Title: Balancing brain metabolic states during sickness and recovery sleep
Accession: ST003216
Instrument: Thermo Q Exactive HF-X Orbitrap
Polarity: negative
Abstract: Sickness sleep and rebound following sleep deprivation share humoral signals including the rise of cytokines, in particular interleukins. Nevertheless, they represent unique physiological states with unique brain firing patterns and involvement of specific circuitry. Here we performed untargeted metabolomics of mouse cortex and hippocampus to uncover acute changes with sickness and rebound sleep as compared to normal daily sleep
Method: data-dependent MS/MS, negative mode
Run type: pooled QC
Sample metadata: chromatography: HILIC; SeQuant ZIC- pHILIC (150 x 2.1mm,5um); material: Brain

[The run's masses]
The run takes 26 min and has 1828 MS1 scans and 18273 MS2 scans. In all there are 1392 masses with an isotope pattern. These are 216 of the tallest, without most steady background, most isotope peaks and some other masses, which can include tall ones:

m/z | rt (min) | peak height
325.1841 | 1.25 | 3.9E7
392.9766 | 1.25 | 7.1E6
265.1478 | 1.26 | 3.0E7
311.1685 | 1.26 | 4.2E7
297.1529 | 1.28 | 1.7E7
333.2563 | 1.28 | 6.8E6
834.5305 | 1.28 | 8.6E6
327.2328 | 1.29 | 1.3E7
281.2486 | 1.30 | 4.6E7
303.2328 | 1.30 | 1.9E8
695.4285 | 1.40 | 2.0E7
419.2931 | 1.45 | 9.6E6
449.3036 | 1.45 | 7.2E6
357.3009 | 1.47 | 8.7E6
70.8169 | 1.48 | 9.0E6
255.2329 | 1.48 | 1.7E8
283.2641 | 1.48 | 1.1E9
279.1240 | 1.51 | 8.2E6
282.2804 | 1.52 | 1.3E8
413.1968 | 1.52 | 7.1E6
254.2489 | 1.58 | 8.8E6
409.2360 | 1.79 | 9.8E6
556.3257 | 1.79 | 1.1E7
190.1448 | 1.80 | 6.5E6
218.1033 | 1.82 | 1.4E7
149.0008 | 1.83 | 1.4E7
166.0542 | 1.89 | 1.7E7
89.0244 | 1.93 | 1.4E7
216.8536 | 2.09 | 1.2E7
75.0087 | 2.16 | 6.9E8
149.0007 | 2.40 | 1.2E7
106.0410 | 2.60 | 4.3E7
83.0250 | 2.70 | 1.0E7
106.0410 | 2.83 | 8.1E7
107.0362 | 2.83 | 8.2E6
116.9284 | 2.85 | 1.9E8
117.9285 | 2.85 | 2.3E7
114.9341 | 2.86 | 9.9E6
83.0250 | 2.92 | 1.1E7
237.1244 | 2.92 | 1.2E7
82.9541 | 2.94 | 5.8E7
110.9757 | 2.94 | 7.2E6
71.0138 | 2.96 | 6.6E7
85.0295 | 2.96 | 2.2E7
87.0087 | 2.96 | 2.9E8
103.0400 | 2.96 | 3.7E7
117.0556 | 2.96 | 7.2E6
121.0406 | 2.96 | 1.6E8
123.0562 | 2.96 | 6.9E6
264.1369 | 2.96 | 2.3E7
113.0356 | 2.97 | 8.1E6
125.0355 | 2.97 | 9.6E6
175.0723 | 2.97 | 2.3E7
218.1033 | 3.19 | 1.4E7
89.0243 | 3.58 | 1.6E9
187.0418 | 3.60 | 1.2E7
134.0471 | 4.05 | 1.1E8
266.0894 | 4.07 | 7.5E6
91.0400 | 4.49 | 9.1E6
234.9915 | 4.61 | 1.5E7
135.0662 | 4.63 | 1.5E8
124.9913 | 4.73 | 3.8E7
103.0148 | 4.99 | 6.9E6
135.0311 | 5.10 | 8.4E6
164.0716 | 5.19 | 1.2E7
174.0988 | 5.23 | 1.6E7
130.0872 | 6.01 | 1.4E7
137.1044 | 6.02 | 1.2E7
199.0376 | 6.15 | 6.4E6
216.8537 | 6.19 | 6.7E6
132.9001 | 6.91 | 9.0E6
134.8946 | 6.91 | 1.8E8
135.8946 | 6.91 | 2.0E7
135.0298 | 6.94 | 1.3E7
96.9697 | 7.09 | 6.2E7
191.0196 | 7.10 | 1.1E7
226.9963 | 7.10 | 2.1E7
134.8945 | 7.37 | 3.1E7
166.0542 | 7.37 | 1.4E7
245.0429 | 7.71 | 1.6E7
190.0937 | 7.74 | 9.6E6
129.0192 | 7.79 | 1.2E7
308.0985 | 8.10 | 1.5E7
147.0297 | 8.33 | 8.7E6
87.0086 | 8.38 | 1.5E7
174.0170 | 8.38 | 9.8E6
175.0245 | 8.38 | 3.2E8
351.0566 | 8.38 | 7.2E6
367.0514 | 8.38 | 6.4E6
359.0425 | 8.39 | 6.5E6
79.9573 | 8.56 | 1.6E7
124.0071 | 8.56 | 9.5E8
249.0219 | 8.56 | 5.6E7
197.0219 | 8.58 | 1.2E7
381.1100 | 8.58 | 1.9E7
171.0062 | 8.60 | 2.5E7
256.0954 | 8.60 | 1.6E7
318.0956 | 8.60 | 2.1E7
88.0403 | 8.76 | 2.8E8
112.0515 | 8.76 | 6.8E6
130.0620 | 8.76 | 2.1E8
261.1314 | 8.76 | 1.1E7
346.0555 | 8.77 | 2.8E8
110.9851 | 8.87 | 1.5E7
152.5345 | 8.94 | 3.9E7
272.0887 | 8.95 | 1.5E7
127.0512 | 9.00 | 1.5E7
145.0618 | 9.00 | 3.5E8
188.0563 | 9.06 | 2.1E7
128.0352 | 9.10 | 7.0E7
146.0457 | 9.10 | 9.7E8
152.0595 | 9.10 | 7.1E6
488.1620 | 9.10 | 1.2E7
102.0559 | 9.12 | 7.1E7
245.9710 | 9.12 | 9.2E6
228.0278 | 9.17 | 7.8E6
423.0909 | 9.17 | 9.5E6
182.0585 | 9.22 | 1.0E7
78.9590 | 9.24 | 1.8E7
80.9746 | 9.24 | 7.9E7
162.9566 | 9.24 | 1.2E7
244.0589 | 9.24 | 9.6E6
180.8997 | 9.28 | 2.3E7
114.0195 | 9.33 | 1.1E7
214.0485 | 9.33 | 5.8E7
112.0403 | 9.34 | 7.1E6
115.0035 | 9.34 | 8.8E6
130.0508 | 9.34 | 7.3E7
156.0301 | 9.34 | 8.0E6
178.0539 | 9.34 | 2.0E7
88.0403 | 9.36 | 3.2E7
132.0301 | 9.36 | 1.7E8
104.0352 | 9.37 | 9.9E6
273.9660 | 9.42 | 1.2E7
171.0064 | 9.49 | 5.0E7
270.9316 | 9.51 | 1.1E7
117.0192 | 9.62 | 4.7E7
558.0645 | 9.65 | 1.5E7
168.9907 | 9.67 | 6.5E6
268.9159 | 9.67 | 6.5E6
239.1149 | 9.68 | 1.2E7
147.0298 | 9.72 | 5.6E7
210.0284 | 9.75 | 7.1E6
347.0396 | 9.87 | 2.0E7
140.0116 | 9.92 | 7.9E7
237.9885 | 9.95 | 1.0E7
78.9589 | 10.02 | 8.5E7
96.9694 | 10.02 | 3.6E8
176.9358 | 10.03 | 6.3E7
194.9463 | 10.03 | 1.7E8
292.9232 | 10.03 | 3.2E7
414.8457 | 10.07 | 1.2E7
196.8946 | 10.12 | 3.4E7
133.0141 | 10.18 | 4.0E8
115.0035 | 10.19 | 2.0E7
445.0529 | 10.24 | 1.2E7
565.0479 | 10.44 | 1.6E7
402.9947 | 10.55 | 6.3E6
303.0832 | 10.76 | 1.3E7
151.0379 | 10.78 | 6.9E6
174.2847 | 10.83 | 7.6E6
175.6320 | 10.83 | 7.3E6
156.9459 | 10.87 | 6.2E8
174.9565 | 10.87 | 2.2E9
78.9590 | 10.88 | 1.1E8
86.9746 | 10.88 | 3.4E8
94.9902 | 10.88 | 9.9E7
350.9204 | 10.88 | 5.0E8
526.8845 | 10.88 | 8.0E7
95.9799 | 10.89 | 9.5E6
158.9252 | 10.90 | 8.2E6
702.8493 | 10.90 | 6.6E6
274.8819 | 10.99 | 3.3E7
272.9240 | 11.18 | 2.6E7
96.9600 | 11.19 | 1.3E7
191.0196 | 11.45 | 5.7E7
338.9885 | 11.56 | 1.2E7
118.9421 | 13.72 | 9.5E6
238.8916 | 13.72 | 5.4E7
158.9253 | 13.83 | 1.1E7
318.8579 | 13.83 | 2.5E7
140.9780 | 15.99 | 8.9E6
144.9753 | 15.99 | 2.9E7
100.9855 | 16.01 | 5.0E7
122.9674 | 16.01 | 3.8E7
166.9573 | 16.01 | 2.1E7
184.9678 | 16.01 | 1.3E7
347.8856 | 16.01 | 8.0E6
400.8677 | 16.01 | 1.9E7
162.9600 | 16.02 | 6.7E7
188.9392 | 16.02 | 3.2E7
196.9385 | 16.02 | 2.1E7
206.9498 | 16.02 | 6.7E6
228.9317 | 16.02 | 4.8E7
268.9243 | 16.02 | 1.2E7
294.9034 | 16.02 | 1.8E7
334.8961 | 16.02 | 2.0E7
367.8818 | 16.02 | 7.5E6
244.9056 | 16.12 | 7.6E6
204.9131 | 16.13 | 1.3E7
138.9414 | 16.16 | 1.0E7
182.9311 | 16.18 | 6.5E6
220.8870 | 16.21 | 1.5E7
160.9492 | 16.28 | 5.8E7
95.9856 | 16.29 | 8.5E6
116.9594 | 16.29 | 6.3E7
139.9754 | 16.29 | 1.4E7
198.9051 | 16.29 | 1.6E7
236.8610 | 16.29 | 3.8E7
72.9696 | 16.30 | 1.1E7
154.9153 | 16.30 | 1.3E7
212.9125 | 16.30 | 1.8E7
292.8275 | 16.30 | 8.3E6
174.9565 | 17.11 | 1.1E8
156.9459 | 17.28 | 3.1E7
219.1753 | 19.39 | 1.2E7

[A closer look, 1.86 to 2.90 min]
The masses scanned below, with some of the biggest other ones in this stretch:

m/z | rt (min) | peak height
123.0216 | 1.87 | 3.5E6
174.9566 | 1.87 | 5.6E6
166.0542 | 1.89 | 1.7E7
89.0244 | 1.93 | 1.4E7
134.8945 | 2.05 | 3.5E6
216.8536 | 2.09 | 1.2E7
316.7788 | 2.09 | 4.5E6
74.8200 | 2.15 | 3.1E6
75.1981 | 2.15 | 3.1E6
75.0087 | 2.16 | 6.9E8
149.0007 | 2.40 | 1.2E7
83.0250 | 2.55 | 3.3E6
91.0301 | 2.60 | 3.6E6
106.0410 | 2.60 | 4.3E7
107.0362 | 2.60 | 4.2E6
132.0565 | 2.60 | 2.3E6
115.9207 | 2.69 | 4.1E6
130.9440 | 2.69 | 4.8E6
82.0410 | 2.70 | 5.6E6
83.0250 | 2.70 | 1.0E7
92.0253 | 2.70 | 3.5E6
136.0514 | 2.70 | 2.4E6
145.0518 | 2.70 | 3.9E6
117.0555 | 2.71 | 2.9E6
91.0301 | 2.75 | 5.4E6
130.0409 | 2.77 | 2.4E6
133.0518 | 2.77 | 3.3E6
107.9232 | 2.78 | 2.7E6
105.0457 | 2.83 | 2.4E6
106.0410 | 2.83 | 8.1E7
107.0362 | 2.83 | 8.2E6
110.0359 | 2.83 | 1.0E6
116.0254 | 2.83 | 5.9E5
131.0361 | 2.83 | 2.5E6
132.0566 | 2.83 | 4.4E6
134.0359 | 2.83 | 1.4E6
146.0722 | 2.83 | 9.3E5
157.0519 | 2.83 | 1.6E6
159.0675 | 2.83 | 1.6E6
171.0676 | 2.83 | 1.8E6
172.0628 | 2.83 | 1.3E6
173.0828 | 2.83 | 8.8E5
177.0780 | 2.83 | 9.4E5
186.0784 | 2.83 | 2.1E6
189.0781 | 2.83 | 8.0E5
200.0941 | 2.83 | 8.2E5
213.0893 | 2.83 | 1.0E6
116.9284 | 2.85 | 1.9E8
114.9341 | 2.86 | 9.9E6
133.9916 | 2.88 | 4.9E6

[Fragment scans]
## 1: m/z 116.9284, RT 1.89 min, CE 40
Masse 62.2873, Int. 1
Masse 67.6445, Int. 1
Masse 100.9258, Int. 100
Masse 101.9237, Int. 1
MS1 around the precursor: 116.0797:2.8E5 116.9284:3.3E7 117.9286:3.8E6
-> Likely inorganic or metal-containing ion. Confidence 0.80.

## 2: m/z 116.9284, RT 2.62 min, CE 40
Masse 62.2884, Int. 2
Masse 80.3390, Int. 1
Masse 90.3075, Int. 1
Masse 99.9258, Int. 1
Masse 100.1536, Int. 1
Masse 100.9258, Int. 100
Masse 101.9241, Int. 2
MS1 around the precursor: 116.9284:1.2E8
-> Likely inorganic or metal-containing ion. Confidence 0.80.

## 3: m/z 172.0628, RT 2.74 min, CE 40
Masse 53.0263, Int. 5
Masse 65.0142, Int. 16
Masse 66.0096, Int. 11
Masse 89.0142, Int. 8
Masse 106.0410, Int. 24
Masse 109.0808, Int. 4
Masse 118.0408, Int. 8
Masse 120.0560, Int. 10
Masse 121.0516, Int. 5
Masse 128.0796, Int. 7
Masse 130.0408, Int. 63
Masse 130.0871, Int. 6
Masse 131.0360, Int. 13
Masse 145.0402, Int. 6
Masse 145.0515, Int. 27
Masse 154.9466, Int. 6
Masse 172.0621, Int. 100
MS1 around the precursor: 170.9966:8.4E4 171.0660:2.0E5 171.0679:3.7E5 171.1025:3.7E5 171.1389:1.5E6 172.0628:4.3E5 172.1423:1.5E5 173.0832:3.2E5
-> The ion is C8H6N5-. Confidence 1.00.
Annotated peaks: 65.0142: C3HN2-; 106.0410: C5H4N3- loss of C3H2N2; 118.0408: C6H4N3- loss of C2H2N2; 130.0408: C7H4N3- loss of CH2N2; 145.0515: C7H5N4- loss of HCN; 172.0621: C8H6N5- precursor

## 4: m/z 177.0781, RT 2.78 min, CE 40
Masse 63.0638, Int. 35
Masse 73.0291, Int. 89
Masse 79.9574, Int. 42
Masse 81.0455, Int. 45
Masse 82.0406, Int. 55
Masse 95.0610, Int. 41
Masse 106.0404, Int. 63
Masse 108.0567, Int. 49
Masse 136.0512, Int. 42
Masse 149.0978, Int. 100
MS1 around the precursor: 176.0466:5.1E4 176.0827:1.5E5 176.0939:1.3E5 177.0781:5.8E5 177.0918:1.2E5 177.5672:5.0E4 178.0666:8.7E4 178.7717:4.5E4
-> Best ion formula, uncertain: C8H9N4O-. This ion alone may not settle the call. Confidence 0.90.
Annotated peaks: 81.0455: C4H5N2- loss of C4H4N2O; 82.0406: C3H4N3- loss of C5H5NO; 95.0610: C5H7N2- loss of C3H2N2O; 106.0404: C5H4N3- loss of C3H5NO; 108.0567: C5H6N3- loss of C3H3NO; 136.0512: C6H6N3O- loss of C2H3N

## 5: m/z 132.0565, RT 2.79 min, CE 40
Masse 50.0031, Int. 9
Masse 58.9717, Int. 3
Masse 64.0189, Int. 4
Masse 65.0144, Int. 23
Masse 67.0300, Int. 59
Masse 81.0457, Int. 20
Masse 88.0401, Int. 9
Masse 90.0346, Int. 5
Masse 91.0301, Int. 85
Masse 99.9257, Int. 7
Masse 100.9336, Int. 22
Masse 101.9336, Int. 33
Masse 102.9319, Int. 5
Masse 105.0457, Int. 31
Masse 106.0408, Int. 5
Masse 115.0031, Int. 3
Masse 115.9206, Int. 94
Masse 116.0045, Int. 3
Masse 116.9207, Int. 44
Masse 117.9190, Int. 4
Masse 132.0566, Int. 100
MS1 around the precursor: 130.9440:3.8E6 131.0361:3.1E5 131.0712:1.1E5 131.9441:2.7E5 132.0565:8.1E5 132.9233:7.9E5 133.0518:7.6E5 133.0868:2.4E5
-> Best ion formula, uncertain: C7H6N3-.

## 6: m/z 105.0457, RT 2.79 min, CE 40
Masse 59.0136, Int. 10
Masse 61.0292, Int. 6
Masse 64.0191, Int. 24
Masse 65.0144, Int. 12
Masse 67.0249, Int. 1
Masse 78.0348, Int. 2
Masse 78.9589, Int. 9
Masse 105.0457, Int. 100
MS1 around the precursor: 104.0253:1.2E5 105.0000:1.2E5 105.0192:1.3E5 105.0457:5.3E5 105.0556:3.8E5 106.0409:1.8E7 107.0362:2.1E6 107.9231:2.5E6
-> The ion is C6H5N2-. This ion alone may not settle the call. Confidence 0.98.
Annotated peaks: 64.0191: C4H2N- loss of C2H3N; 65.0144: C3HN2- loss of C3H4; 78.0348: C5H4N- loss of HCN; 105.0457: C6H5N2- precursor

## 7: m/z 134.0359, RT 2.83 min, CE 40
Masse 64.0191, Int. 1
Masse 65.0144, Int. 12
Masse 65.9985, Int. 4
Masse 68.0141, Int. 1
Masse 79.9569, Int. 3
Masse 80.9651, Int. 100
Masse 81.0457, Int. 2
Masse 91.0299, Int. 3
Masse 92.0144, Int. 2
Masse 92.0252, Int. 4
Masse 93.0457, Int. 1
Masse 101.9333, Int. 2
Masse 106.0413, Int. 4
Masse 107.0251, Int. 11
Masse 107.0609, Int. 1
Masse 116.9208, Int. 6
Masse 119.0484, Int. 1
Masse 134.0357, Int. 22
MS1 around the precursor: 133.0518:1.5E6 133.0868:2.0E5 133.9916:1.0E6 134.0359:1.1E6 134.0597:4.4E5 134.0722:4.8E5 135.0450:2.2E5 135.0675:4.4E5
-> Likely formula C6H5N3O ([M-H]-, ion C6H4N3O-). Much of the strong signal is not assigned to this ion. The spectrum may be mixed.

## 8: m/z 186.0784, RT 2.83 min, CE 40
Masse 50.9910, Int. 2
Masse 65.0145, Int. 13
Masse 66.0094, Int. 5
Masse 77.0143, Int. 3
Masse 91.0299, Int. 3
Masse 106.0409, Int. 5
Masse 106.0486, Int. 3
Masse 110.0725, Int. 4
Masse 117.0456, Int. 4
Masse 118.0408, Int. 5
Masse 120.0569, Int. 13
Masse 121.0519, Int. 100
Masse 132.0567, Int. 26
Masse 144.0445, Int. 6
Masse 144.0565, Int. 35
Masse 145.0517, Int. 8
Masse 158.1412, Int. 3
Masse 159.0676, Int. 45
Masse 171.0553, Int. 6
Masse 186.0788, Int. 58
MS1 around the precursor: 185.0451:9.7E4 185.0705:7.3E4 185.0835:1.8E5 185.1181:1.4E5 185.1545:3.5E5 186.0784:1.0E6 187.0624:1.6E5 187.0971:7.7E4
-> The ion is C9H8N5-. A better scan would help confirm this. Confidence 0.97.
Annotated peaks: 65.0145: C3HN2-; 106.0409: C5H4N3- loss of C4H4N2; 117.0456: C7H5N2- loss of C2H3N3; 118.0408: C6H4N3- loss of C3H4N2; 120.0569: C6H6N3- loss of C3H2N2; 121.0519: C5H5N4- loss of C4H3N; 132.0567: C7H6N3- loss of C2H2N2; 144.0565: C8H6N3- loss of CH2N2; 145.0517: C7H5N4- loss of C2H3N; 159.0676: C8H7N4- loss of HCN; 186.0788: C9H8N5- precursor

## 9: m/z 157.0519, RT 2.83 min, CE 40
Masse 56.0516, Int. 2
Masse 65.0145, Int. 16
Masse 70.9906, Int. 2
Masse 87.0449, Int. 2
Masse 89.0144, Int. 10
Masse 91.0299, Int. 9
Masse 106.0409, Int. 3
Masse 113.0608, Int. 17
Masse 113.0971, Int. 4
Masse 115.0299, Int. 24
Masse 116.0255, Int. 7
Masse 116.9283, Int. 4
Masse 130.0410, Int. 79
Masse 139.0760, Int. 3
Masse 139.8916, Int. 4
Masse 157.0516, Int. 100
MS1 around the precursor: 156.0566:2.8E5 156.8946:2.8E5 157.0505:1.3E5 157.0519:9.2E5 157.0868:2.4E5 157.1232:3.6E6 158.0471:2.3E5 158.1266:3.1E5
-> Likely formula C8H6N4 ([M-H]-, ion C8H5N4-). Confidence 0.85. The spectrum may be mixed.
Annotated peaks: 65.0145: C3HN2- loss of C5H4N2; 91.0299: C5H3N2- loss of C3H2N2; 130.0410: C7H4N3- loss of HCN; 157.0516: C8H5N4- precursor

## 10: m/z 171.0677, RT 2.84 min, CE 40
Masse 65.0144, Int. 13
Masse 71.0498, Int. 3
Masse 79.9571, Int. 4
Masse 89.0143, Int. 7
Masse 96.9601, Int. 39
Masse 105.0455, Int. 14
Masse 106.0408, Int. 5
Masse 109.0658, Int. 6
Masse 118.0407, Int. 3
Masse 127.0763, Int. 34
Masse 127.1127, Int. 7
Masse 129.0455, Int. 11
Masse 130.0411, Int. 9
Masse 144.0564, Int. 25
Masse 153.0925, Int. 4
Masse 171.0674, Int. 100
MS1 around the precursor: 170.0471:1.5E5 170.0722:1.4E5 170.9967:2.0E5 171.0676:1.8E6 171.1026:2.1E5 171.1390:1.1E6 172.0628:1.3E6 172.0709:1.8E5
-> Best ion formula, uncertain: C9H7N4-. This ion alone may not settle the call.

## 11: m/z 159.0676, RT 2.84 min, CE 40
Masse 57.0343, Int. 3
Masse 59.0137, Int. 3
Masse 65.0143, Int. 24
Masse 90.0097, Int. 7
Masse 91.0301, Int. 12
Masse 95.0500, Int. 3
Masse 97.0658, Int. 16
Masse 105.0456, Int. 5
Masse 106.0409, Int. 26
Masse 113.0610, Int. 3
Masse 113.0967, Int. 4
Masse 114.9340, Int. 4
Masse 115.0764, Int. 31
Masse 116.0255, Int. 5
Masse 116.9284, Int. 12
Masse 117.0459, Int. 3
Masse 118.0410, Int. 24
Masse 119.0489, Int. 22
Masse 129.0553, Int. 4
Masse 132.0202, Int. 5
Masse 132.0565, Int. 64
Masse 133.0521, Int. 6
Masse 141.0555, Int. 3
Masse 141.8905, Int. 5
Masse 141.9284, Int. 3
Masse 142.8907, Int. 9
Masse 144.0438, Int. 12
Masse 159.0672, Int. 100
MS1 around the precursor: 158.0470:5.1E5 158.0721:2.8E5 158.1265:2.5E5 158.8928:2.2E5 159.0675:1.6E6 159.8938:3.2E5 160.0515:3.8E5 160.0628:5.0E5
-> Comes out with scan 8, whose fragments include this mass, so it may be a piece formed before the scan. Going by this scan only: The ion is C8H7N4-. Confidence 1.00.
Annotated peaks: 65.0143: C3HN2- loss of C5H6N2; 90.0097: C4N3- loss of C4H7N; 91.0301: C5H3N2- loss of C3H4N2; 105.0456: C6H5N2- loss of C2H2N2; 106.0409: C5H4N3- loss of C3H3N; 117.0459: C7H5N2- loss of CH2N2; 118.0410: C6H4N3- loss of C2H3N; 119.0489: C6H5N3-•; 132.0565: C7H6N3- loss of HCN; 133.0521: C6H5N4- loss of C2H2; 144.0438: C7H4N4-•; 159.0672: C8H7N4- precursor

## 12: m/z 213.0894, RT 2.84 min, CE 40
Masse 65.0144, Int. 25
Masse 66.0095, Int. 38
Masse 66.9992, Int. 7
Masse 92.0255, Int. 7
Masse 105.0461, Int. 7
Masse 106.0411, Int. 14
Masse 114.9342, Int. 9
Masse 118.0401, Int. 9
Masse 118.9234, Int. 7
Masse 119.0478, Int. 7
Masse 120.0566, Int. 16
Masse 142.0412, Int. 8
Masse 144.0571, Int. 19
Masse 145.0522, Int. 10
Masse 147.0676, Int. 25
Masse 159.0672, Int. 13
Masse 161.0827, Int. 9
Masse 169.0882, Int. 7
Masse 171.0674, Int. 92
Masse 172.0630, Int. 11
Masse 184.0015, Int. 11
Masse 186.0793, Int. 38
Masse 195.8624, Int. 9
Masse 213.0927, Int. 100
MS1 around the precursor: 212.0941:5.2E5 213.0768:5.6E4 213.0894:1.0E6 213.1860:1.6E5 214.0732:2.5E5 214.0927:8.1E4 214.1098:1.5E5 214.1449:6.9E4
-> Precursor loses HCN to 186.0793. No formula scored well. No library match.

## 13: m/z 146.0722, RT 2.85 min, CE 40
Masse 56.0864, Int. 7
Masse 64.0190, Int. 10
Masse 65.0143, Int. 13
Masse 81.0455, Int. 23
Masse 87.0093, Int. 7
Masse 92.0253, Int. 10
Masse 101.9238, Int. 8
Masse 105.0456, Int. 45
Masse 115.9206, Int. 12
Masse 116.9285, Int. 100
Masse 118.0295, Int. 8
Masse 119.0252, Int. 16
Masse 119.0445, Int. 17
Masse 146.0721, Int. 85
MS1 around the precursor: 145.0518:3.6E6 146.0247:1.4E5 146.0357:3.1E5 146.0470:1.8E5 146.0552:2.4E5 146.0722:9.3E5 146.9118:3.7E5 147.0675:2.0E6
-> No formula scored well. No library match. The spectrum may be mixed.

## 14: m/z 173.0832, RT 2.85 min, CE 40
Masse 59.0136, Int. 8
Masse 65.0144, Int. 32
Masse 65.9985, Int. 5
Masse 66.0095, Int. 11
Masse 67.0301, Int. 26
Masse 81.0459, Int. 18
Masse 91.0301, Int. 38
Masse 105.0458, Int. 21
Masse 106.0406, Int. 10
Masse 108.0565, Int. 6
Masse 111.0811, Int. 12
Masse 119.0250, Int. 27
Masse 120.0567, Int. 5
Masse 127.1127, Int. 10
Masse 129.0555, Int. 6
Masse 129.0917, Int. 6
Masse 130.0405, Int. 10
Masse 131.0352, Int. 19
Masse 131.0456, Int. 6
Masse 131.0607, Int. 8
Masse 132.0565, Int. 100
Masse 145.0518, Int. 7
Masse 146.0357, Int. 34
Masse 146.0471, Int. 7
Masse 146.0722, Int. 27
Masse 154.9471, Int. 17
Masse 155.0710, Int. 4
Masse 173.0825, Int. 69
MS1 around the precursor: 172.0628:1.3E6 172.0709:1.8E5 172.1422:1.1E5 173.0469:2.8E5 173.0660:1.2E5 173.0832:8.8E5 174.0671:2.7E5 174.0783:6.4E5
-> Precursor loses HCN to 146.0722, C3H6 to 131.0352. No formula scored well. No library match.

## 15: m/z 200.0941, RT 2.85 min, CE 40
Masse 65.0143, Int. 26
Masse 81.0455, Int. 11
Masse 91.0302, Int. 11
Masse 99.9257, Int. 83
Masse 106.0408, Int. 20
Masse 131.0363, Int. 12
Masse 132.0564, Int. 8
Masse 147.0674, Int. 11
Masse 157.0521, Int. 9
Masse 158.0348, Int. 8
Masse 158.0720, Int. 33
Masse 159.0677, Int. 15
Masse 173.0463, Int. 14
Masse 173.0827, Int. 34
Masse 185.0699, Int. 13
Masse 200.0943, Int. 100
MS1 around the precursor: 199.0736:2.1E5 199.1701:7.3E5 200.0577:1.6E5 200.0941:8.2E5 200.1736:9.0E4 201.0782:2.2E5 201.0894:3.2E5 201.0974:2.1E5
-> Best ion formula, uncertain: C10H10N5-. Confidence 0.79.
Annotated peaks: 65.0143: C3HN2-; 81.0455: C4H5N2-; 91.0302: C5H3N2-; 106.0408: C5H4N3- loss of C5H6N2; 132.0564: C7H6N3- loss of C3H4N2; 147.0674: C7H7N4- loss of C3H3N; 157.0521: C8H5N4- loss of C2H5N; 158.0720: C9H8N3- loss of CH2N2; 159.0677: C8H7N4- loss of C2H3N; 173.0827: C9H9N4- loss of HCN; 185.0699: C9H7N5-•; 200.0943: C10H10N5- precursor

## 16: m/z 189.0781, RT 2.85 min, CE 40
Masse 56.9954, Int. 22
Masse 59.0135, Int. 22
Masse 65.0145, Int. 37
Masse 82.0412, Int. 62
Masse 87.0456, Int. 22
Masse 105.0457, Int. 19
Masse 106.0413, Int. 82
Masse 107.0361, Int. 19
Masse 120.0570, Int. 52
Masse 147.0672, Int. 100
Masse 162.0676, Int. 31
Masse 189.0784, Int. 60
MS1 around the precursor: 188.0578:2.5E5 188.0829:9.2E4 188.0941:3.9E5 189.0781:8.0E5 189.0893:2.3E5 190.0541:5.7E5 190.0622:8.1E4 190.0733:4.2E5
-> Best ion formula, uncertain: C9H9N4O-. Confidence 0.88.
Annotated peaks: 65.0145: C3HN2-; 82.0412: C3H4N3-; 105.0457: C6H5N2- loss of C3H4N2O; 106.0413: C5H4N3- loss of C4H5NO; 107.0361: C4H3N4- loss of C5H6O; 120.0570: C6H6N3- loss of C3H3NO; 147.0672: C7H7N4- loss of C2H2O; 162.0676: C8H8N3O- loss of HCN; 189.0784: C9H9N4O- precursor

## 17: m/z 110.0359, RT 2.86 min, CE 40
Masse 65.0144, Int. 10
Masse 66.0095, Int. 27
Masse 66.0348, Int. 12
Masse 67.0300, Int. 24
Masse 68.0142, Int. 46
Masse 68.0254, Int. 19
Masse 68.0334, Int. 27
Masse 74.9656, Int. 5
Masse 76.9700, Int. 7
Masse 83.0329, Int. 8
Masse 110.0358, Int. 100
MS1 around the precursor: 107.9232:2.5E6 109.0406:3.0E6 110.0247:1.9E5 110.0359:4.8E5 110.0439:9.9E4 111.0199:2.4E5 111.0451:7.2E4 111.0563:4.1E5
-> Precursor loses C2H2O to 68.0254, HNCO to 67.0300, CH3NO to 65.0144. No formula scored well. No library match.

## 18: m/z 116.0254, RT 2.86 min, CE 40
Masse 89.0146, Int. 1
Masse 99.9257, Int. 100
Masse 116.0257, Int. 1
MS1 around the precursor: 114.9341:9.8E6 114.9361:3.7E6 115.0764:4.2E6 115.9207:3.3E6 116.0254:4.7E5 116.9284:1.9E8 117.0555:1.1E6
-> The ion is C6H2N3-. This ion alone may not settle the call. Much of the strong signal is not assigned to this ion. The spectrum may be mixed.

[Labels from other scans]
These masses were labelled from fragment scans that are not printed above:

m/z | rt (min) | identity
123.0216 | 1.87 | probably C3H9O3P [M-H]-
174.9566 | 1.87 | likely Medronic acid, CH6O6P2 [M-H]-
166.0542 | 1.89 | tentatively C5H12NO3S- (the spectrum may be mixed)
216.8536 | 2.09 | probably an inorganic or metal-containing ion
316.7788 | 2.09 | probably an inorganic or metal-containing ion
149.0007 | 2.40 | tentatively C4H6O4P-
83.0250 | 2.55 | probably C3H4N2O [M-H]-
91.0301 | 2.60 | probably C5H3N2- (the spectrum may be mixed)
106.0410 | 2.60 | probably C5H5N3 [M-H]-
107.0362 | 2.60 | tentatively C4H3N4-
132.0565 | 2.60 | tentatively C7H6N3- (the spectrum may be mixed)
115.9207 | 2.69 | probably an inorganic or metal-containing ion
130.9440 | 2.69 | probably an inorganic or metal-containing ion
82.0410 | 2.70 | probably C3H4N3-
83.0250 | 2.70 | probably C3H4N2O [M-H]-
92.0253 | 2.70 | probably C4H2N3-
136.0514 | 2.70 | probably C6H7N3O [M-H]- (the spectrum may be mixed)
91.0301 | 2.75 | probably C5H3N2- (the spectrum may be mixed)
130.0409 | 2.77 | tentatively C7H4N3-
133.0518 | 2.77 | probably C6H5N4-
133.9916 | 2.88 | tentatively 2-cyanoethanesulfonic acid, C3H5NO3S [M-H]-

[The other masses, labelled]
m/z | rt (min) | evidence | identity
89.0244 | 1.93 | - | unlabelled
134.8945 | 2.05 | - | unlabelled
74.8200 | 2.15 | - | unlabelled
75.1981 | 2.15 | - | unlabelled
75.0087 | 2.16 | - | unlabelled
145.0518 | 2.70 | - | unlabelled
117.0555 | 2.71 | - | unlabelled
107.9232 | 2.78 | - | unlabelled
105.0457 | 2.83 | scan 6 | probably C6H5N2-
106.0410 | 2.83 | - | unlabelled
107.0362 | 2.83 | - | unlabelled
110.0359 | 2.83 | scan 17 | unlabelled
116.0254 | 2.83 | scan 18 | probably C6H2N3- (the spectrum may be mixed)
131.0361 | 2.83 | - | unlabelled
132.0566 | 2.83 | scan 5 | tentatively C7H6N3-
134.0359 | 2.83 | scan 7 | probably C6H5N3O [M-H]- (the spectrum may be mixed)
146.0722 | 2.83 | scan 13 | unlabelled
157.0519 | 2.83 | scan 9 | probably C8H6N4 [M-H]- (the spectrum may be mixed)
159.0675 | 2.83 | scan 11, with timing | C8H7N4-, probably an in-source fragment of the molecule that gives 186.0784 (C9H8N5-)
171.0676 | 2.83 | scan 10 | tentatively C9H7N4-
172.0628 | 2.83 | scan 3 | C8H6N5-
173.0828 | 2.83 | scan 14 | unlabelled
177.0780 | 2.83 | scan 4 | tentatively C8H9N4O-
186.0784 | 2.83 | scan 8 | probably C9H8N5-
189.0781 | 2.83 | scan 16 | tentatively C9H9N4O-
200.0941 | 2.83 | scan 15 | tentatively C10H10N5-
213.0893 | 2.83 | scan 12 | unlabelled
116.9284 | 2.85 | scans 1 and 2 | probably an inorganic or metal-containing ion
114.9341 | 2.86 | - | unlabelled